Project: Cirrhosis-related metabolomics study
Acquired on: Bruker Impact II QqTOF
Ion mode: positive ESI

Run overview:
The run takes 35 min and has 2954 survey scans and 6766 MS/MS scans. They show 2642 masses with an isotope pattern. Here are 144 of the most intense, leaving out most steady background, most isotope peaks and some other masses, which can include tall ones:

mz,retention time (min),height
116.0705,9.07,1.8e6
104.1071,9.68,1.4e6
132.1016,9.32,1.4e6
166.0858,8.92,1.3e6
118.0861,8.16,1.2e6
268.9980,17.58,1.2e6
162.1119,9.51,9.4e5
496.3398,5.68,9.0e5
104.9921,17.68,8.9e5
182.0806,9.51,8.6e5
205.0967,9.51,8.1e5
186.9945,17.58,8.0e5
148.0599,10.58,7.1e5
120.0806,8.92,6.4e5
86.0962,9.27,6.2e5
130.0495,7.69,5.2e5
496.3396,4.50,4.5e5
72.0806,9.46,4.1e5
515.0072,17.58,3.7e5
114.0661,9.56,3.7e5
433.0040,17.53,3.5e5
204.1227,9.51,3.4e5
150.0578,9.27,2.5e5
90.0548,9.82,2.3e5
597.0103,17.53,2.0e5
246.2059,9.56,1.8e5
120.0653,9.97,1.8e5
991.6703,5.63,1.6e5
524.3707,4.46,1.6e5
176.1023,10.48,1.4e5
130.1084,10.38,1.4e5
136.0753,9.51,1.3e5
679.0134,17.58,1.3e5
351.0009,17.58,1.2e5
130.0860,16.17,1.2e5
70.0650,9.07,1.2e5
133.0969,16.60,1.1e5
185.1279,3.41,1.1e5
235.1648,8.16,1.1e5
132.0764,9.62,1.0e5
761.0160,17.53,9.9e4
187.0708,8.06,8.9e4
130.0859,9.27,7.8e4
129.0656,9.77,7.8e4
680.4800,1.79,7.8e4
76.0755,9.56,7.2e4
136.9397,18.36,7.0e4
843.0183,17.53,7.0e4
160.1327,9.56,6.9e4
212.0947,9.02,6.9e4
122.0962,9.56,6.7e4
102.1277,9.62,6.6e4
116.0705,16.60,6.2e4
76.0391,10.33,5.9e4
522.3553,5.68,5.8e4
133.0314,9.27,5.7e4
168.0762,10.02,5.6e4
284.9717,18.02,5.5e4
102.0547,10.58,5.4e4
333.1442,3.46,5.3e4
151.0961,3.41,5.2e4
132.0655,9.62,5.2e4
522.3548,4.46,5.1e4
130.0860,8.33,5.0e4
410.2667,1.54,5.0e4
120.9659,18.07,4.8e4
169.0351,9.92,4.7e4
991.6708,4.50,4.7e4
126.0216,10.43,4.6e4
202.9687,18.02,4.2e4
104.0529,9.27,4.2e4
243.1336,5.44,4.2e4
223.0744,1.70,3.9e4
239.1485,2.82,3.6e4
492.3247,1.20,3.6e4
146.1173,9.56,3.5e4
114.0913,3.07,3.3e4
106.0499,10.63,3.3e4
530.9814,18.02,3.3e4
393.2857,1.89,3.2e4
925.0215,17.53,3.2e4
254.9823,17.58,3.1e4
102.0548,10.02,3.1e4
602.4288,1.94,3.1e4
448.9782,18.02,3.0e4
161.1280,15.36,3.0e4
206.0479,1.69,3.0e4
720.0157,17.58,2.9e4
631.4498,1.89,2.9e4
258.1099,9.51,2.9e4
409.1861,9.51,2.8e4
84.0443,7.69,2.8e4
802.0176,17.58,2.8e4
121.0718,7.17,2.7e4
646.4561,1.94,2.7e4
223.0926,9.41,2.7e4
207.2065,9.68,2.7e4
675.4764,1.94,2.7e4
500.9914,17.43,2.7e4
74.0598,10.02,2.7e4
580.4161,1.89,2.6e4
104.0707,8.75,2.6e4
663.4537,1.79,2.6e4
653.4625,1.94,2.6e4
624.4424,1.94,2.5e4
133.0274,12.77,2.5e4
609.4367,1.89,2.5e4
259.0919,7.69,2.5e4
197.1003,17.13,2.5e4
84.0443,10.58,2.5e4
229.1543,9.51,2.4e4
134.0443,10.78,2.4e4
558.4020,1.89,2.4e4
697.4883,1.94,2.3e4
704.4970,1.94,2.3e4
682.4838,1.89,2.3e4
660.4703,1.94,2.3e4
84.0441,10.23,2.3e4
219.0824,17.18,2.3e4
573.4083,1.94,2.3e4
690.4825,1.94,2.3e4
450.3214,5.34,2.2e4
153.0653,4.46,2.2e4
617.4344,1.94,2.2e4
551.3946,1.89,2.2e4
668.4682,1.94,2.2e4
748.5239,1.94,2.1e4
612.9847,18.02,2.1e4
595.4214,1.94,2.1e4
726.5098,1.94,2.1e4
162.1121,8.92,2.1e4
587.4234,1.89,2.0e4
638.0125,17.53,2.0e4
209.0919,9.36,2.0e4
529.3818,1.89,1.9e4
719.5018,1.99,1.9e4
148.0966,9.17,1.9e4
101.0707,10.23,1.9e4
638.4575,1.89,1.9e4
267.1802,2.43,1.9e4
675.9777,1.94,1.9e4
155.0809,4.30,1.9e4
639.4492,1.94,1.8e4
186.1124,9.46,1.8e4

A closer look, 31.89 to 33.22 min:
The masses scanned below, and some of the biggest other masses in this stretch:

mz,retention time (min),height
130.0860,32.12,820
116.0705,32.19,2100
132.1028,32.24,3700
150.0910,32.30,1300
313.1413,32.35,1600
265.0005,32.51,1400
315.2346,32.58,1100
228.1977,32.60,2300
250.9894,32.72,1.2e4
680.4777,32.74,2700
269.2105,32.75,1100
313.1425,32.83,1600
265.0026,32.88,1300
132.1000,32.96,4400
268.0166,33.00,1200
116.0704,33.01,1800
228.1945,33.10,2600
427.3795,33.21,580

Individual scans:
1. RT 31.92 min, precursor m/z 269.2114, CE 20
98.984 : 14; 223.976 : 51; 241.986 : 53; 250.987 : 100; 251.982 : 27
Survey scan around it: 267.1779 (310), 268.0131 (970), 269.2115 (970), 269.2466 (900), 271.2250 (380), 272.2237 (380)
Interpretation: Likely inorganic or metal-containing ion. Confidence 0.80.

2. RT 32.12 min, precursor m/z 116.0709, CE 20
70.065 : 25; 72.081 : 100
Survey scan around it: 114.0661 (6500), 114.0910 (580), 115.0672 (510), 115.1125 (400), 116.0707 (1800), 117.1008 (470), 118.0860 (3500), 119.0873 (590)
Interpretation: C5H10NO2+; most likely C5H9NO2 as [M+H]+. No structure assigned. A better scan would help confirm this. Confidence 0.89.
Ranked candidates for C5H9NO2 [M+H]+:
- Proline, O=C(O)C1CCCN1 (26%)
- 3,5-dimethyl-1,3-oxazolidin-2-one, CC1CN(C)C(=O)O1 (5%)
- not listed (69%)
Peak assignments:
- 70.065 C4H8N+ (loss of CH2O2)
- 72.081 C4H10N+ (loss of CO2)

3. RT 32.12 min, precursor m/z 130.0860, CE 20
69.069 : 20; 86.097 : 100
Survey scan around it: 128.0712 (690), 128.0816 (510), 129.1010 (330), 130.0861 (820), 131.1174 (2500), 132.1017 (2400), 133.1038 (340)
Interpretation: Composition C6H12NO2+; not identified further. Confidence 1.00.
Peak assignments:
- 69.069 C5H9+ (loss of CH3NO2)
- 86.097 C5H12N+ (loss of CO2)

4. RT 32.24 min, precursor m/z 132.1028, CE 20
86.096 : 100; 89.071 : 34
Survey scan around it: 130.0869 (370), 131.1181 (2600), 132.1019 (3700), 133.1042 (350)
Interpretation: C6H14NO2+; most likely C6H13NO2 as [M+H]+. No structure assigned. Confidence 0.99. Class: Carboxylic acids and derivatives.
Ranked candidates for C6H13NO2 [M+H]+:
- Leucine, CC(C)CC(N)C(=O)O (14%)
- Isoleucine, CCC(C)C(N)C(=O)O (8%)
- not listed (78%)
Peak assignments:
- 86.096 C5H12N+ (loss of CH2O2)

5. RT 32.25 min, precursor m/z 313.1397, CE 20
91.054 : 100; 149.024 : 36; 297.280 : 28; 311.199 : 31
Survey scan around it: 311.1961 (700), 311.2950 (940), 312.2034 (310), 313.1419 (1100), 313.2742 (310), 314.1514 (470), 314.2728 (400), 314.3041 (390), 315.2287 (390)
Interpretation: [M+H]+ of C19H20O4; probably Benzyl butyl phthalate, CCCCOC(=O)c1ccccc1C(=O)OCc1ccccc1 or a near isomer. A better scan would help confirm this. Confidence 0.74.
Peak assignments:
- 91.054 C7H7+
- 149.024 C8H5O3+

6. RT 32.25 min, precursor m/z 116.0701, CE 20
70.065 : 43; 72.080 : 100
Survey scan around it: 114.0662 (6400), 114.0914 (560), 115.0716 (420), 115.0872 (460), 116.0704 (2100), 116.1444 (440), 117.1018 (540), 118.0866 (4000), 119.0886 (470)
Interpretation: C5H10NO2+; most likely C5H9NO2 as [M+H]+. No structure assigned. A better scan would help confirm this. Confidence 0.89.
Ranked candidates for C5H9NO2 [M+H]+:
- Proline, O=C(O)C1CCCN1 (26%)
- 3,5-dimethyl-1,3-oxazolidin-2-one, CC1CN(C)C(=O)O1 (5%)
- not listed (69%)
Peak assignments:
- 70.065 C4H8N+ (loss of CH2O2)
- 72.080 C4H10N+ (loss of CO2)

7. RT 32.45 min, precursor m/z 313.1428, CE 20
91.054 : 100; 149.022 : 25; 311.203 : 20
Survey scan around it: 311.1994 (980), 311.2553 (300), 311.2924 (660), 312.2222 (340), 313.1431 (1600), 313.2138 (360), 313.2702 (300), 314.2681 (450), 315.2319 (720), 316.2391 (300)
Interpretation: Tentatively Benzyl butyl phthalate, CCCCOC(=O)c1ccccc1C(=O)OCc1ccccc1 or a related isomer (C19H20O4, [M+H]+). Confidence 0.58. Class: Benzene and substituted derivatives.
Peak assignments:
- 91.054 C7H7+
- 149.022 C8H5O3+

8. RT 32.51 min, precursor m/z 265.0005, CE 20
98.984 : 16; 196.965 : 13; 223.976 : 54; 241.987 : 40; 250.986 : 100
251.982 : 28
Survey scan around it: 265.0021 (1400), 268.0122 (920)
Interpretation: Likely inorganic or metal-containing ion. Confidence 0.80.

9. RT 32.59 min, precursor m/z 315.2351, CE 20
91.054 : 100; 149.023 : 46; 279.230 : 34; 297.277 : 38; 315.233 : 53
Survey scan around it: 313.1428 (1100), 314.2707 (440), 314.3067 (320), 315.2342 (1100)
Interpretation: Best ion formula, uncertain: C21H31O2+.

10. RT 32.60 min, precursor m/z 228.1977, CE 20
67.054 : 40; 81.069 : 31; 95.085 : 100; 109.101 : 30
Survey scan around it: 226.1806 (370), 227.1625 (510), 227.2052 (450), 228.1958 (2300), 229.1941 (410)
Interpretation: Composition C13H26NO2+; not identified further. A better scan would help confirm this. Confidence 0.93.
Peak assignments:
- 67.054 C5H7+
- 81.069 C6H9+
- 95.085 C7H11+
- 109.101 C8H13+

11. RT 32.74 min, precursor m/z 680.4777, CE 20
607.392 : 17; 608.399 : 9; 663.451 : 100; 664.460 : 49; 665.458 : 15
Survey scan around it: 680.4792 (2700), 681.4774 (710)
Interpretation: Best ion formula, uncertain: C42H67NO4P+. This spectrum alone may not be enough to confirm it. Confidence 0.54.
Ranked candidates for C42H63O4P [M+NH4]+:
- Tris(2,4-di-tert-butylphenyl)phosphate, CC(C)(C)c1ccc(OP(=O)(Oc2ccc(C(C)(C)C)cc2C(C)(C)C)Oc2ccc(C(C)(C)C)cc2C(C)(C)C)c(C(C)(C)C)c1 (29%)
- not listed (71%)
Peak assignments:
- 607.392 C38H56O4P+ (loss of C4H11N)
- 663.451 C42H64O4P+ (loss of NH3)

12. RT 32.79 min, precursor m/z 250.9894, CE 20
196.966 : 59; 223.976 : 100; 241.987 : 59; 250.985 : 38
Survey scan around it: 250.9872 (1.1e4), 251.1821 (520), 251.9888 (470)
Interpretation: Likely inorganic or metal-containing ion. Confidence 0.80.

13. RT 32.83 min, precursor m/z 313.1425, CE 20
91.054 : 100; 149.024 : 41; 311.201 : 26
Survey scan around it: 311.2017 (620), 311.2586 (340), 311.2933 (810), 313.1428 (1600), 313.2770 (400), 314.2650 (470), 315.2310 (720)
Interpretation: Tentatively Benzyl butyl phthalate, CCCCOC(=O)c1ccccc1C(=O)OCc1ccccc1 or a related isomer (C19H20O4, [M+H]+). Confidence 0.58. Class: Benzene and substituted derivatives.
Peak assignments:
- 91.054 C7H7+
- 149.024 C8H5O3+

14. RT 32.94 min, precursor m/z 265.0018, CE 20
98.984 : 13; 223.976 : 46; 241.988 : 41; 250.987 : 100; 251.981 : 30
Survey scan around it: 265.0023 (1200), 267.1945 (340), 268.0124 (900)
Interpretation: Likely inorganic or metal-containing ion. Confidence 0.80.

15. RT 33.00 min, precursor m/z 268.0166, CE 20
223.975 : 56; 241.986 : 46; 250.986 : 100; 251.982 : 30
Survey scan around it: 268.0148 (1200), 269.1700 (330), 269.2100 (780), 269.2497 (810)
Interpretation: Likely inorganic or metal-containing ion. Confidence 0.80.

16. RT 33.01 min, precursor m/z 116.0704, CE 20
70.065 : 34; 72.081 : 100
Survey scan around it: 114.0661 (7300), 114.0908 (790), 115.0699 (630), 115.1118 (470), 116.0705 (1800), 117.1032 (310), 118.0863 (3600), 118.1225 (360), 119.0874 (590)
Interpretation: C5H10NO2+; most likely C5H9NO2 as [M+H]+. No structure assigned. A better scan would help confirm this. Confidence 0.89.
Ranked candidates for C5H9NO2 [M+H]+:
- Proline, O=C(O)C1CCCN1 (26%)
- 3,5-dimethyl-1,3-oxazolidin-2-one, CC1CN(C)C(=O)O1 (5%)
- not listed (69%)
Peak assignments:
- 70.065 C4H8N+ (loss of CH2O2)
- 72.081 C4H10N+ (loss of CO2)

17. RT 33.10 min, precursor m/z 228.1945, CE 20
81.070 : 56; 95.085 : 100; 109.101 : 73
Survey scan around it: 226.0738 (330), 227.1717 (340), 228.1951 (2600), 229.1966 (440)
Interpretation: Composition C13H26NO2+; not identified further. Confidence 1.00.
Peak assignments:
- 81.070 C6H9+
- 95.085 C7H11+
- 109.101 C8H13+

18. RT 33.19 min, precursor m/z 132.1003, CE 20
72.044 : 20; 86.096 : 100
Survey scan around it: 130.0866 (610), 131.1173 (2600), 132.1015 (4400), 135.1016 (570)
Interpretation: C6H14NO2+; most likely C6H13NO2 as [M+H]+. No structure assigned. A better scan would help confirm this. Confidence 0.92.
Ranked candidates for C6H13NO2 [M+H]+:
- Isoleucine, CCC(C)C(N)C(=O)O (48%)
- Leucine, CC(C)CC(N)C(=O)O (8%)
- Norleucine, CCCCC(N)C(=O)O (3%)
- not listed (41%)
Peak assignments:
- 72.044 C3H6NO+ (loss of C3H8O)
- 86.096 C5H12N+ (loss of CH2O2)

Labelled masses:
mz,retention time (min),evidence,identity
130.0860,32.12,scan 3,C6H12NO2+
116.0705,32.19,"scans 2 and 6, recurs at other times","probably C5H9NO2 [M+H]+ (perhaps background, or a peak's tail)"
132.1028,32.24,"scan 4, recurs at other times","probably C6H13NO2 [M+H]+ (perhaps background, or a peak's tail)"
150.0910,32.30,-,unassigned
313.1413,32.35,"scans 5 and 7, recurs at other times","likely Benzyl butyl phthalate or an isomer, C19H20O4 [M+H]+, usually a lab contaminant (perhaps background, or a peak's tail)"
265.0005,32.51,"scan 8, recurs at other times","probably an inorganic or metal-containing ion (perhaps background, or a peak's tail)"
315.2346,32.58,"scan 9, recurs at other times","tentatively C21H31O2+ (perhaps background, or a peak's tail)"
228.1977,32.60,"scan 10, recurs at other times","probably C13H26NO2+ (perhaps background, or a peak's tail)"
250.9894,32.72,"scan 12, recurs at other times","probably an inorganic or metal-containing ion (perhaps background, or a peak's tail)"
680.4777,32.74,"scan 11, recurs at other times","tentatively C42H67NO4P+ (perhaps background, or a peak's tail)"
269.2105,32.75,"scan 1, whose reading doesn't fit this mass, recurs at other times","unassigned (perhaps background, or a peak's tail)"
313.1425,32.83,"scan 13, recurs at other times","tentatively Benzyl butyl phthalate or an isomer, C19H20O4 [M+H]+, usually a lab contaminant (perhaps background, or a peak's tail)"
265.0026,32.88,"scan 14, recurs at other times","probably an inorganic or metal-containing ion (perhaps background, or a peak's tail)"
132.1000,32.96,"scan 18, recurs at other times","probably C6H13NO2 [M+H]+ (perhaps background, or a peak's tail)"
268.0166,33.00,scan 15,probably an inorganic or metal-containing ion
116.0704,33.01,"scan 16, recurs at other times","probably C5H9NO2 [M+H]+ (perhaps background, or a peak's tail)"
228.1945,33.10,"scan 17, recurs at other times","C13H26NO2+ (perhaps background, or a peak's tail)"
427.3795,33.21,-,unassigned